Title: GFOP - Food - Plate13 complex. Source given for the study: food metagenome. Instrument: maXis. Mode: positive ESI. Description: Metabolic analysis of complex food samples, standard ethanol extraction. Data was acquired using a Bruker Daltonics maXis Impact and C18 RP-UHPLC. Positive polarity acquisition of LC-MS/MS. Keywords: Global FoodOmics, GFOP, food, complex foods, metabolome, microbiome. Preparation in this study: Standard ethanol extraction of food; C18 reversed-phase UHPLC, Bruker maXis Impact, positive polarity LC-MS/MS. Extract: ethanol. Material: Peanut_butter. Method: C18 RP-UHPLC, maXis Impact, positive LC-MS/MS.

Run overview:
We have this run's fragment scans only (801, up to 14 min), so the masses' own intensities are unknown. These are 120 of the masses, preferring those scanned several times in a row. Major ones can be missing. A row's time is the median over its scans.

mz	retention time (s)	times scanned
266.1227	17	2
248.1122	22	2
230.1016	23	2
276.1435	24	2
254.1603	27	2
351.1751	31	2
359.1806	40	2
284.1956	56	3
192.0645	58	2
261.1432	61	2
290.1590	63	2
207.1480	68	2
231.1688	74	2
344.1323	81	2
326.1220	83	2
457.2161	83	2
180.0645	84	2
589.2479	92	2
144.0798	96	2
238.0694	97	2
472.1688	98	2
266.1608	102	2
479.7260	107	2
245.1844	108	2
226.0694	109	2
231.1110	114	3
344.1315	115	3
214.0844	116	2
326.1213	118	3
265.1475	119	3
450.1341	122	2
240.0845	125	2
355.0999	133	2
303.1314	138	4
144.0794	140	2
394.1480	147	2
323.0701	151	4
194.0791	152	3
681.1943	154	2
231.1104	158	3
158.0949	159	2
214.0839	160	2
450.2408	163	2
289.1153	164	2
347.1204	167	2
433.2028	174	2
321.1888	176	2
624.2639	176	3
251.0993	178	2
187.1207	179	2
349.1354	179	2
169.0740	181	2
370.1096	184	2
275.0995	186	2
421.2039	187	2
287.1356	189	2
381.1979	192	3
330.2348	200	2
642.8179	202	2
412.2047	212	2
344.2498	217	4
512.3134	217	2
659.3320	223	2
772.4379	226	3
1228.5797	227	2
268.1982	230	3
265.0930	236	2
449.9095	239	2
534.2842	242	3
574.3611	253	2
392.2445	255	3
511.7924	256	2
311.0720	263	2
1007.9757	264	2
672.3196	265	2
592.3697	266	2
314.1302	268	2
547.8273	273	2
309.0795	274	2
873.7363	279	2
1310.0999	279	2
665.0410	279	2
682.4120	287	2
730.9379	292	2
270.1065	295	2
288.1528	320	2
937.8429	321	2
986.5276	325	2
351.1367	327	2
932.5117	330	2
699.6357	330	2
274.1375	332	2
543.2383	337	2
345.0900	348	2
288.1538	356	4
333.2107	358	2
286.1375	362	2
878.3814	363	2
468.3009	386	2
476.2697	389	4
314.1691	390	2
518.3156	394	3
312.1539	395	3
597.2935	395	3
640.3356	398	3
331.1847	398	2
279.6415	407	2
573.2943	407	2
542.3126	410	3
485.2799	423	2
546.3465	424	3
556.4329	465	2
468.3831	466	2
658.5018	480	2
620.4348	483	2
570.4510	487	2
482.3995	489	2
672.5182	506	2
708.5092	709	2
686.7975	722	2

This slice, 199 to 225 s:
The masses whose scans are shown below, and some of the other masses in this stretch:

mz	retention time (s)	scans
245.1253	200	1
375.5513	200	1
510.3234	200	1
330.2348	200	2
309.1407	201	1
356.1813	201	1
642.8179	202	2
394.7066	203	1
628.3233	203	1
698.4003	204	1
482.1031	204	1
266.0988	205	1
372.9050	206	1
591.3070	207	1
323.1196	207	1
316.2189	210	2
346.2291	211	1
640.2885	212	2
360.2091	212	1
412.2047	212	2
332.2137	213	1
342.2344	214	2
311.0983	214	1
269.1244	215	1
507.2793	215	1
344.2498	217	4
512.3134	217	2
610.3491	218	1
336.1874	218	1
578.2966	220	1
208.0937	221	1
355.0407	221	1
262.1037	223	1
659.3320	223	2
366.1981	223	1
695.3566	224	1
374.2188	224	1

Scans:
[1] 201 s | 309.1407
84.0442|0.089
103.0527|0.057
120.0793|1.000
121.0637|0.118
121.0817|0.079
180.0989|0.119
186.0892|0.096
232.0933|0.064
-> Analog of Glutamylphenylalanine (NC(CCC(=O)NC(Cc1ccccc1)C(=O)O)C(=O)O); mass difference +14.0157, +CH2. Likely C15H20N2O5, observed as [M+H]+. The scaffold is a hypothesis.
Annotated peaks:
  232.0933 = C13H14NO3+
  186.0892 = C12H12NO+
  121.0637 = C8H9O+
  120.0793 = C8H10N+
  103.0527 = C8H7+
  84.0442 = C4H6NO+

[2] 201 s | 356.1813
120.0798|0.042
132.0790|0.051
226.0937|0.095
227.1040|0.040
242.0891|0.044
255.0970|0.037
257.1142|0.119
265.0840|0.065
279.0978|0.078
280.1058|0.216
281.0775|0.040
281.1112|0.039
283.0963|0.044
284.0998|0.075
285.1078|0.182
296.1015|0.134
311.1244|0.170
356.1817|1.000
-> Ion formula C21H26NO4+; adduct and structure open.
Annotated peaks:
  356.1817 = C21H26NO4+ (precursor)
  311.1244 = C19H19O4+
  285.1078 = C17H17O4+
  283.0963 = C17H15O4+
  279.0978 = C18H15O3+
  257.1142 = C16H17O3+
  227.1040 = C15H15O2+
  132.0790 = C9H10N+
  120.0798 = C8H10N+

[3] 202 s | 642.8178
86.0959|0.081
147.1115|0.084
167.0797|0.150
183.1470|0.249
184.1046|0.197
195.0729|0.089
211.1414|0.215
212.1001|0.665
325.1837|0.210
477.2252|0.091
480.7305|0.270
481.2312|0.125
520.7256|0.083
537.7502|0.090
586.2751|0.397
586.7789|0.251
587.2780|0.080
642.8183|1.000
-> Low-mass fragments fit 86.0959 C5H12N+. No formula scored well. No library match.

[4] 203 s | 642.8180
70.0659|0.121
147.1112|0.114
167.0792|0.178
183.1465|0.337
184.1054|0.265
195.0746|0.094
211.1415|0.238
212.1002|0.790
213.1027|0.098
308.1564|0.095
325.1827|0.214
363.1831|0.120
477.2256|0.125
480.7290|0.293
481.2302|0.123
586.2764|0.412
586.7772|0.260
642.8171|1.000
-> Low-mass fragments fit 70.0659 C4H8N+. Often a marker: 70.0659 (proline immonium); isomers are possible. No formula scored well. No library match.

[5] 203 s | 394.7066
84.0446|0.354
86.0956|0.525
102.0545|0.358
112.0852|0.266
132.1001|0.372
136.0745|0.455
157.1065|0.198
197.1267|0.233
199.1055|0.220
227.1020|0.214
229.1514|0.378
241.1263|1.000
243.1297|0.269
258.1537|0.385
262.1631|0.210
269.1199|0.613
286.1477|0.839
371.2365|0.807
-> Low-mass fragments fit 102.0545 C4H8NO2+, 86.0956 C5H12N+, 84.0446 C4H6NO+. Often a marker: 86.0956 (leucine or isoleucine immonium), 84.0446 (glutamate or glutamine fragment); isomers are possible. No formula scored well. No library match.

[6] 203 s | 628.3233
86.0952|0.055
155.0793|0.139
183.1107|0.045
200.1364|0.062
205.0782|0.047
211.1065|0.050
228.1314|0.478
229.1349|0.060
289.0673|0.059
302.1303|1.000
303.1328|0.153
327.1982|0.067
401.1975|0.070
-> C27H46N7O10+; most likely C27H45N7O10 as [M+H]+. No structure assigned.
Annotated peaks:
  211.1065 = C10H15N2O3+
  183.1107 = C9H15N2O2+
  86.0952 = C5H12N+

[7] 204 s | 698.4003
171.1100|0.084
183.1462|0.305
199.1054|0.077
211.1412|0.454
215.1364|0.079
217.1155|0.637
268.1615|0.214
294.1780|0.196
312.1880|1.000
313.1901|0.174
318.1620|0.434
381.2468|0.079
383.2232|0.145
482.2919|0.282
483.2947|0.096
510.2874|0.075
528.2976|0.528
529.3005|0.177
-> C32H56N7O10+; most likely C32H55N7O10 as [M+H]+. No structure assigned.

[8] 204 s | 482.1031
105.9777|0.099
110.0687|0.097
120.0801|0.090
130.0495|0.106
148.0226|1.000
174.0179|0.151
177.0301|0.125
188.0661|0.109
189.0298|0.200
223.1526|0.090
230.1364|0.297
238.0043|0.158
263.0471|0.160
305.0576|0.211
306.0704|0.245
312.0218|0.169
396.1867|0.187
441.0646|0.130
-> Precursor loses C6H8O6 to 306.0704. No formula scored well. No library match.

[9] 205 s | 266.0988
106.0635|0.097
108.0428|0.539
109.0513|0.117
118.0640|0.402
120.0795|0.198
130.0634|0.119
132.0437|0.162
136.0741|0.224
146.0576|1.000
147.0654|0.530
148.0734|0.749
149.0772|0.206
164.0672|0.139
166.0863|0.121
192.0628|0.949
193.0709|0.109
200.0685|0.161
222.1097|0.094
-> C13H16NO5+; most likely C13H15NO5 as [M+H]+. No structure assigned.
Annotated peaks:
  222.1097 = C12H16NO3+
  200.0685 = C12H10NO2+
  192.0628 = C10H10NO3+
  166.0863 = C9H12NO2+
  148.0734 = C9H10NO+
  147.0654 = C6H11O4+
  146.0576 = C9H8NO+
  136.0741 = C8H10NO+
  132.0437 = C8H6NO+
  130.0634 = C9H8N+
  120.0795 = C8H10N+
  118.0640 = C8H8N+
  108.0428 = C6H6NO+
  106.0635 = C7H8N+

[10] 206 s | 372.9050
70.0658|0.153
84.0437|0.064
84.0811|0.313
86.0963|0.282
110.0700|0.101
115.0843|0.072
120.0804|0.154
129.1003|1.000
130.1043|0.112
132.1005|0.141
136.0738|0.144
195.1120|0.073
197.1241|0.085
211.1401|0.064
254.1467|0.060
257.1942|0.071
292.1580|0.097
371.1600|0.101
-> Low-mass fragments fit 115.0843 C5H11N2O+, 86.0963 C5H12N+, 84.0811 C5H10N+, 70.0658 C4H8N+. Often a marker: 86.0963 (leucine or isoleucine immonium), 84.0811 (lysine or pipecolate immonium), 70.0658 (proline immonium); isomers are possible. No formula scored well. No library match.

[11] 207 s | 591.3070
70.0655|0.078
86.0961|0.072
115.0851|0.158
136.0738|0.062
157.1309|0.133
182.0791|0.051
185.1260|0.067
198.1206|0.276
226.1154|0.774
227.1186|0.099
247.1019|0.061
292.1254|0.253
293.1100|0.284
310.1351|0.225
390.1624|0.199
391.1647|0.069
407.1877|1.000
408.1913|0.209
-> C28H43N6O8+; most likely C28H42N6O8 as [M+H]+. No structure assigned. Likely class: Polypeptides.
Annotated peaks:
  247.1019 = C8H15N4O5+
  182.0791 = C9H12NO3+
  115.0851 = C5H11N2O+
  86.0961 = C5H12N+
  70.0655 = C4H8N+
Candidates for C28H42N6O8 [M+H]+, with the chance of each:
  CCC(C)C(NC(=O)C(C)N)C(=O)N1CCCC1C(=O)NC(CCC(N)=O)C(=O)NC(Cc1ccc(O)cc1)C(=O)O (in silico): 8%
  CC(C)CC(NC(=O)C(C)N)C(=O)N1CCCC1C(=O)NC(CCC(N)=O)C(=O)NC(Cc1ccc(O)cc1)C(=O)O (in silico): 6%
  not listed: 86%

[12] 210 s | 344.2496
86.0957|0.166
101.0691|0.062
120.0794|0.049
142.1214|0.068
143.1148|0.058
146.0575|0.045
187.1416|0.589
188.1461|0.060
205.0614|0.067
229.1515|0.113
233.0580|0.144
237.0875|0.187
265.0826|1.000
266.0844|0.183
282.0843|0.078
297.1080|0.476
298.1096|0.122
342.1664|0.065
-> Ion formula C17H34N3O4+; adduct and structure open. This scan alone may not settle the call. Some main peaks are unassigned, so the spectrum may be mixed.

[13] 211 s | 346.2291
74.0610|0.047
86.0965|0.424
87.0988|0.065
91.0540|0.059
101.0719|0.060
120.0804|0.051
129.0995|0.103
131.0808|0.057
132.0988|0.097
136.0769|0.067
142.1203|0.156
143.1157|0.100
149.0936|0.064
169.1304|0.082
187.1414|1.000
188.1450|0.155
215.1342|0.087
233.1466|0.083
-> C16H32N3O5+; most likely C16H31N3O5 as [M+H]+. No structure assigned.
Annotated peaks:
  233.1466 = C10H21N2O4+
  187.1414 = C9H19N2O2+
  143.1157 = C7H15N2O+
  142.1203 = C8H16NO+
  131.0808 = C5H11N2O2+
  120.0804 = C8H10N+
  101.0719 = C4H9N2O+
  91.0540 = C7H7+
  86.0965 = C5H12N+
  74.0610 = C3H8NO+
Candidates for C16H31N3O5 [M+H]+, with the chance of each:
  Thr-Ile-Leu, CCC(C)C(NC(=O)C(N)C(C)O)C(=O)NC(CC(C)C)C(=O)O: 10%
  Thr-Ile-Ile, CCC(C)C(NC(=O)C(NC(=O)C(N)C(C)O)C(C)CC)C(=O)O: 8%
  Thr-Leu-Ile, CCC(C)C(NC(=O)C(CC(C)C)NC(=O)C(N)C(C)O)C(=O)O: 5%
  Thr-Leu-Leu, CC(C)CC(NC(=O)C(CC(C)C)NC(=O)C(N)C(C)O)C(=O)O: 4%
  not listed: 73%

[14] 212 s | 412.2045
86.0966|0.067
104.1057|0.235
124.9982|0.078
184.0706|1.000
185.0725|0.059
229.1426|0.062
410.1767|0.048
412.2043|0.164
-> A weak lead: LPC 9:1;O, C17H34NO8P, [M+H]+.
Annotated peaks:
  412.2043 = C17H35NO8P+ (precursor)
  229.1426 = C12H21O4+
  184.0706 = C5H15NO4P+
  124.9982 = C2H6O4P+
  104.1057 = C5H14NO+
  86.0966 = C5H12N+

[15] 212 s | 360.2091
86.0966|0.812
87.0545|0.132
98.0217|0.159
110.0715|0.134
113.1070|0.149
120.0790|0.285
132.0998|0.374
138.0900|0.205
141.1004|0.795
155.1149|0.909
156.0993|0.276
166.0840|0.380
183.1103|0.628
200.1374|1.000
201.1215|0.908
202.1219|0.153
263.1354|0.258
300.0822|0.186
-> C16H30N3O6+; most likely C16H29N3O6 as [M+H]+. No structure assigned.
Annotated peaks:
  201.1215 = C9H17N2O3+
  200.1374 = C9H18N3O2+
  183.1103 = C9H15N2O2+
  166.0840 = C9H12NO2+
  156.0993 = C8H14NO2+
  141.1004 = C7H13N2O+
  138.0900 = C8H12NO+
  132.0998 = C6H14NO2+
  120.0790 = C8H10N+
  113.1070 = C6H13N2+
  110.0715 = C5H8N3+
  98.0217 = C4H4NO2+
  87.0545 = C3H7N2O+
  86.0966 = C5H12N+
Candidates for C16H29N3O6 [M+H]+, with the chance of each:
  Asp-Leu-Leu, CC(C)CC(NC(=O)C(CC(C)C)NC(=O)C(N)CC(=O)O)C(=O)O: 6%
  Asp-Ile-Leu, CCC(C)C(NC(=O)C(N)CC(=O)O)C(=O)NC(CC(C)C)C(=O)O: 4%
  Asp-Ile-Ile, CCC(C)C(NC(=O)C(NC(=O)C(N)CC(=O)O)C(C)CC)C(=O)O: 4%
  Asp-Leu-Ile, CCC(C)C(NC(=O)C(CC(C)C)NC(=O)C(N)CC(=O)O)C(=O)O: 3%
  not listed: 83%

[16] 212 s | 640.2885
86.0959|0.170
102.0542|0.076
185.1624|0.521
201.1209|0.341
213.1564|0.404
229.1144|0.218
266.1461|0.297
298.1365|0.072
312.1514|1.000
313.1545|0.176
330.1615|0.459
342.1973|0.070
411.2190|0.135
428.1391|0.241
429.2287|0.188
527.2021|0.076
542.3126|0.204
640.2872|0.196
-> C25H47N5O12P+; most likely C25H46N5O12P as [M+H]+. No structure assigned.
Annotated peaks:
  640.2872 = C25H47N5O12P+ (precursor)
  542.3126 = C25H44N5O8+
  527.2021 = C20H36N2O12P+
  102.0542 = C4H8NO2+
  86.0959 = C5H12N+

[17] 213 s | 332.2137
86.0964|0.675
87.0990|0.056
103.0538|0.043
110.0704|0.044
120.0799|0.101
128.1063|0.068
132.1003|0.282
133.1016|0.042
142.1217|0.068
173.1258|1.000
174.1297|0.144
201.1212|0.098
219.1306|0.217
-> Tentative composition C15H30N3O5+. The call may need more than this one scan.
Annotated peaks:
  219.1306 = C9H19N2O4+
  201.1212 = C9H17N2O3+
  173.1258 = C8H17N2O2+
  142.1217 = C8H16NO+
  132.1003 = C6H14NO2+
  128.1063 = C7H14NO+
  120.0799 = C8H10N+
  110.0704 = C5H8N3+
  103.0538 = C8H7+
  86.0964 = C5H12N+

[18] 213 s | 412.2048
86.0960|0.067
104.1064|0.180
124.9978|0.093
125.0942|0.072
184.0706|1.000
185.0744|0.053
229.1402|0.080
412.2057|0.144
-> A weak lead: LPC 9:1;O, C17H34NO8P, [M+H]+.
Annotated peaks:
  412.2057 = C17H35NO8P+ (precursor)
  229.1402 = C12H21O4+
  184.0706 = C5H15NO4P+
  125.0942 = C8H13O+
  124.9978 = C2H6O4P+
  104.1064 = C5H14NO+
  86.0960 = C5H12N+

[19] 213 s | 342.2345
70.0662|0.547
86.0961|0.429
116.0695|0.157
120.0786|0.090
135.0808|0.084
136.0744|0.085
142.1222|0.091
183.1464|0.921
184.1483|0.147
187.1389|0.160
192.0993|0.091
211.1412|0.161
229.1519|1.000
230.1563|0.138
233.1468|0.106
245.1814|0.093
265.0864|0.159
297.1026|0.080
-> Tentatively diprotin A, CCC(C)C(N)C(=O)N1CCCC1C(=O)NC(C(=O)O)C(C)CC or a related isomer (C17H31N3O4, [M+H]+).
Annotated peaks:
  233.1468 = C10H21N2O4+
  229.1519 = C11H21N2O3+
  211.1412 = C11H19N2O2+
  183.1464 = C10H19N2O+
  142.1222 = C8H16NO+
  136.0744 = C8H10NO+
  135.0808 = C9H11O+
  120.0786 = C8H10N+
  116.0695 = C5H10NO2+
  86.0961 = C5H12N+
  70.0662 = C4H8N+
Candidates for C17H31N3O4 [M+H]+, with the chance of each:
  diprotin A, CCC(C)C(N)C(=O)N1CCCC1C(=O)NC(C(=O)O)C(C)CC: 31%
  CCC(C)C(NC(=O)C1CCCN1C(=O)C(N)C(C)(C)C)C(=O)O: 9%
  Leu-Pro-Ile, CCC(C)C(NC(=O)C1CCCN1C(=O)C(N)CC(C)C)C(=O)O: 8%
  Ile-Pro-Leu, CCC(C)C(N)C(=O)N1CCCC1C(=O)NC(CC(C)C)C(=O)O: 6%
  not listed: 46%

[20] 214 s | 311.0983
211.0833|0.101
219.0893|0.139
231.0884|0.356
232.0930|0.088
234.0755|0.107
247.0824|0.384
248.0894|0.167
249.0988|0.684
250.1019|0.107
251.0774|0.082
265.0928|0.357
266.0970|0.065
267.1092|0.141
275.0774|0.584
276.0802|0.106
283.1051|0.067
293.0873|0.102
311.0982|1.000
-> C17H15N2O4+; most likely C17H14N2O4 as [M+H]+. No structure assigned.
Annotated peaks:
  311.0982 = C17H15N2O4+ (precursor)
  293.0873 = C17H13N2O3+
  283.1051 = C16H15N2O3+
  275.0774 = C17H11N2O2+
  267.1092 = C16H15N2O2+
  265.0928 = C16H13N2O2+
  251.0774 = C15H11N2O2+
  234.0755 = C12H12NO4+
  219.0893 = C15H11N2+

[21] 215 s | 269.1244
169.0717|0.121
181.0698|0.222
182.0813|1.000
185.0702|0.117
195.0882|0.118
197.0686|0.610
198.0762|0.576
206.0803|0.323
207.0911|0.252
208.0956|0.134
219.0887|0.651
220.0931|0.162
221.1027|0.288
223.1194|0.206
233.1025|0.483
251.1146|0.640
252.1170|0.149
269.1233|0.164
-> Tentatively 5-(9H-pyrido[3,4-b]indol-1-yl)pent-2-ene-1,5-diol, OCC=CCC(O)c1nccc2c1[nH]c1ccccc12 or a related isomer (C16H16N2O2, [M+H]+). Likely class: Harmala alkaloids.
Annotated peaks:
  251.1146 = C16H15N2O+
  223.1194 = C15H15N2+
  219.0887 = C15H11N2+
  207.0911 = C14H11N2+
  197.0686 = C12H9N2O+
  185.0702 = C11H9N2O+
Candidates for C16H16N2O2 [M+H]+, with the chance of each:
  5-(9H-pyrido[3,4-b]indol-1-yl)pent-2-ene-1,5-diol, OCC=CCC(O)c1nccc2c1[nH]c1ccccc12: 40%
  [(2R,5S)-5-(9H-pyrido[3,4-b]indol-1-yl)oxolan-2-yl]methanol, OCC1CCC(c2nccc3c2[nH]c2ccccc23)O1: 8%
  C=C(CO)CC(O)c1nccc2c1[nH]c1ccccc12 (in silico): 4%
  not listed: 48%

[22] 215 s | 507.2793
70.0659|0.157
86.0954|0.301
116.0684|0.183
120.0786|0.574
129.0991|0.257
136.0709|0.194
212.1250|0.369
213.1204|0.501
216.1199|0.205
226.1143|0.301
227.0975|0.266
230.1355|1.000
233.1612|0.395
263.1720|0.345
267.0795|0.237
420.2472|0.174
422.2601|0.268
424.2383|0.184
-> Low-mass fragments fit 116.0684 C5H10NO2+, 86.0954 C5H12N+, 70.0659 C4H8N+. Often a marker: 86.0954 (leucine or isoleucine immonium), 70.0659 (proline immonium); isomers are possible. No formula scored well. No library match.

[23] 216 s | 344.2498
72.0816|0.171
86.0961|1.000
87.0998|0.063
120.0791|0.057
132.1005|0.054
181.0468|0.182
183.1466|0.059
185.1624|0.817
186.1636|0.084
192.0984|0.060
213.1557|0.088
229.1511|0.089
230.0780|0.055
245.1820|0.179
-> C17H34N3O4+; most likely C17H33N3O4 as [M+H]+. No structure assigned.
Annotated peaks:
  245.1820 = C12H25N2O3+
  229.1511 = C11H21N2O3+
  192.0984 = C6H14N3O4+
  185.1624 = C10H21N2O+
  183.1466 = C10H19N2O+
  132.1005 = C6H14NO2+
  120.0791 = C8H10N+
  86.0961 = C5H12N+
  72.0816 = C4H10N+

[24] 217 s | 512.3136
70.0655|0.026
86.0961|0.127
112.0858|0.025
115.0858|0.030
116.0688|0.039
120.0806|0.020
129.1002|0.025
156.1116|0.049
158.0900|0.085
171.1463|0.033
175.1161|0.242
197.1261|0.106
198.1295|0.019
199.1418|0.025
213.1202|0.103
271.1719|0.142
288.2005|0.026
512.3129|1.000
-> Low-mass fragments fit 120.0806 C8H10N+, 116.0688 C5H10NO2+, 115.0858 C5H11N2O+, 86.0961 C5H12N+, 70.0655 C4H8N+. Often a marker: 86.0961 (leucine or isoleucine immonium); isomers are possible. No formula scored well. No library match. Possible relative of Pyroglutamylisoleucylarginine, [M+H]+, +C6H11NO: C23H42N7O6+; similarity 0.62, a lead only.

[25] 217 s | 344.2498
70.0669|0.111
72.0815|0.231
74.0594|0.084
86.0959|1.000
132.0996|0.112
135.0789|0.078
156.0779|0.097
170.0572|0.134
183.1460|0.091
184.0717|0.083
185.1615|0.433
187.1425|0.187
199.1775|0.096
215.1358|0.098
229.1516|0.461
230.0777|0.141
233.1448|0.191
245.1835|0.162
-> Tentative composition C17H34N3O4+.
Annotated peaks:
  245.1835 = C12H25N2O3+
  229.1516 = C11H21N2O3+
  215.1358 = C10H19N2O3+
  199.1775 = C11H23N2O+
  187.1425 = C9H19N2O2+
  184.0717 = C7H10N3O3+
  135.0789 = C9H11O+
  132.0996 = C6H14NO2+
  86.0959 = C5H12N+
  74.0594 = C3H8NO+
  72.0815 = C4H10N+
Candidates for C17H33N3O4 [M+H]+, with the chance of each:
  Leu-Val-Ile, CCC(C)C(NC(=O)C(NC(=O)C(N)CC(C)C)C(C)C)C(=O)O: 10%
  Val-Ile-Leu, CCC(C)C(NC(=O)C(N)C(C)C)C(=O)NC(CC(C)C)C(=O)O: 4%
  Val-Ile-Ile, CCC(C)C(NC(=O)C(NC(=O)C(N)C(C)C)C(C)CC)C(=O)O: 4%
  CCCC(N)C(=O)NC(C(=O)NC(C(=O)O)C(C)CC)C(C)CC (in silico): 4%
  not listed: 78%

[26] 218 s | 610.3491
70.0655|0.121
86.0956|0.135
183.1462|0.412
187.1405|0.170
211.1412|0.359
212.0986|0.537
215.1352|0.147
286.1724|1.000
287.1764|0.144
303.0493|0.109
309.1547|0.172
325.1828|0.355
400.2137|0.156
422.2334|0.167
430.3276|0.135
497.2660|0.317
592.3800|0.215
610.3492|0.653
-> C28H48N7O8+; most likely C28H47N7O8 as [M+H]+. No structure assigned.
Annotated peaks:
  610.3492 = C28H48N7O8+ (precursor)
  497.2660 = C22H37N6O7+
  86.0956 = C5H12N+
  70.0655 = C4H8N+

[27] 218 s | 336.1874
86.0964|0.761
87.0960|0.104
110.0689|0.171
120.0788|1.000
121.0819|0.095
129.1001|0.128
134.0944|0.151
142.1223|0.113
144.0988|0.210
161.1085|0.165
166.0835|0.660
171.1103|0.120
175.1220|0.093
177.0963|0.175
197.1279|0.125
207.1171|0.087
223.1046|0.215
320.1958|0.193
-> Tentative composition C17H26N3O4+.
Annotated peaks:
  223.1046 = C11H15N2O3+
  207.1171 = C16H15+
  197.1279 = C10H17N2O2+
  175.1220 = C11H15N2+
  171.1103 = C8H15N2O2+
  142.1223 = C8H16NO+
  134.0944 = C9H12N+
  129.1001 = C6H13N2O+
  120.0788 = C8H10N+
  110.0689 = C5H8N3+
  86.0964 = C5H12N+
Candidates for C17H25N3O4 [M+H]+, with the chance of each:
  Leu-Gly-Phe, CC(C)CC(N)C(=O)NCC(=O)NC(Cc1ccccc1)C(=O)O: 29%
  Gly-Leu-Phe, CC(C)CC(NC(=O)CN)C(=O)NC(Cc1ccccc1)C(=O)O: 12%
  Ile-Gly-Phe, CCC(C)C(N)C(=O)NCC(=O)NC(Cc1ccccc1)C(=O)O: 5%
  not listed: 54%

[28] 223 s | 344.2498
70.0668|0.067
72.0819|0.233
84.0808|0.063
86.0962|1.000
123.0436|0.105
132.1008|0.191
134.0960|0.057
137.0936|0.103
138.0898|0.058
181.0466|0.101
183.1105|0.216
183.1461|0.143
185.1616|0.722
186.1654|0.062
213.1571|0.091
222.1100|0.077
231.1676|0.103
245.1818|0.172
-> C17H34N3O4+; most likely C17H33N3O4 as [M+H]+. No structure assigned. This scan alone may not settle the call.
Annotated peaks:
  231.1676 = C11H23N2O3+
  213.1571 = C11H21N2O2+
  183.1105 = C9H15N2O2+
  138.0898 = C8H12NO+
  134.0960 = C9H12N+
  132.1008 = C6H14NO2+
  123.0436 = C7H7O2+
  86.0962 = C5H12N+
  84.0808 = C5H10N+
  72.0819 = C4H10N+

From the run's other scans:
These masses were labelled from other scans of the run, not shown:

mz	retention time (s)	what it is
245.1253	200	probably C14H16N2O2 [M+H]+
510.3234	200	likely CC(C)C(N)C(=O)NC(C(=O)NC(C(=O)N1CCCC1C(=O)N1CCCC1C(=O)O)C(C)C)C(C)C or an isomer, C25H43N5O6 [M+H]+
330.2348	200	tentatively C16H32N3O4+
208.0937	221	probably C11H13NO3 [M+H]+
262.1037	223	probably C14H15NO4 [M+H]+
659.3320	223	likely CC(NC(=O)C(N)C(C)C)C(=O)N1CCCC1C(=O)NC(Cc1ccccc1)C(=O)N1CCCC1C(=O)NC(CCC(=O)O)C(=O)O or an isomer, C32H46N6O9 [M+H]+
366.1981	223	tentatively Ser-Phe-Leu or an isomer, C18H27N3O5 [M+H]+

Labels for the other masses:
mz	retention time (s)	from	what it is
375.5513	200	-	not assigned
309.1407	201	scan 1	probably C15H20N2O5 [M+H]+
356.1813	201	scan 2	C21H26NO4+
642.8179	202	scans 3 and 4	not assigned
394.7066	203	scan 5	not assigned
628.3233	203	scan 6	probably C27H45N7O10 [M+H]+
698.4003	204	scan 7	probably C32H55N7O10 [M+H]+
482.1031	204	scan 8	not assigned
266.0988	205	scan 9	probably C13H15NO5 [M+H]+
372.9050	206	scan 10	not assigned
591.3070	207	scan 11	probably C28H42N6O8 [M+H]+
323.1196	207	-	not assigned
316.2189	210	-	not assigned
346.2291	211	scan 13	probably C16H31N3O5 [M+H]+
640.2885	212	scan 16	probably C25H46N5O12P [M+H]+
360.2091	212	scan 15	probably C16H29N3O6 [M+H]+
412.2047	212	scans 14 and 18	tentatively LPC 9:1;O, C17H34NO8P [M+H]+
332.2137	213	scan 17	tentatively C15H30N3O5+
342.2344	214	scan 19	tentatively diprotin A or an isomer, C17H31N3O4 [M+H]+
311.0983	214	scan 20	probably C17H14N2O4 [M+H]+
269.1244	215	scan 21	tentatively 5-(9H-pyrido[3,4-b]indol-1-yl)pent-2-ene-1,5-diol or an isomer, C16H16N2O2 [M+H]+
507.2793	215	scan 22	not assigned
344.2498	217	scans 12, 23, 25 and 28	probably C17H33N3O4 [M+H]+
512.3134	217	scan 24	not assigned
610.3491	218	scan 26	probably C28H47N7O8 [M+H]+
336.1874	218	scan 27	tentatively C17H26N3O4+
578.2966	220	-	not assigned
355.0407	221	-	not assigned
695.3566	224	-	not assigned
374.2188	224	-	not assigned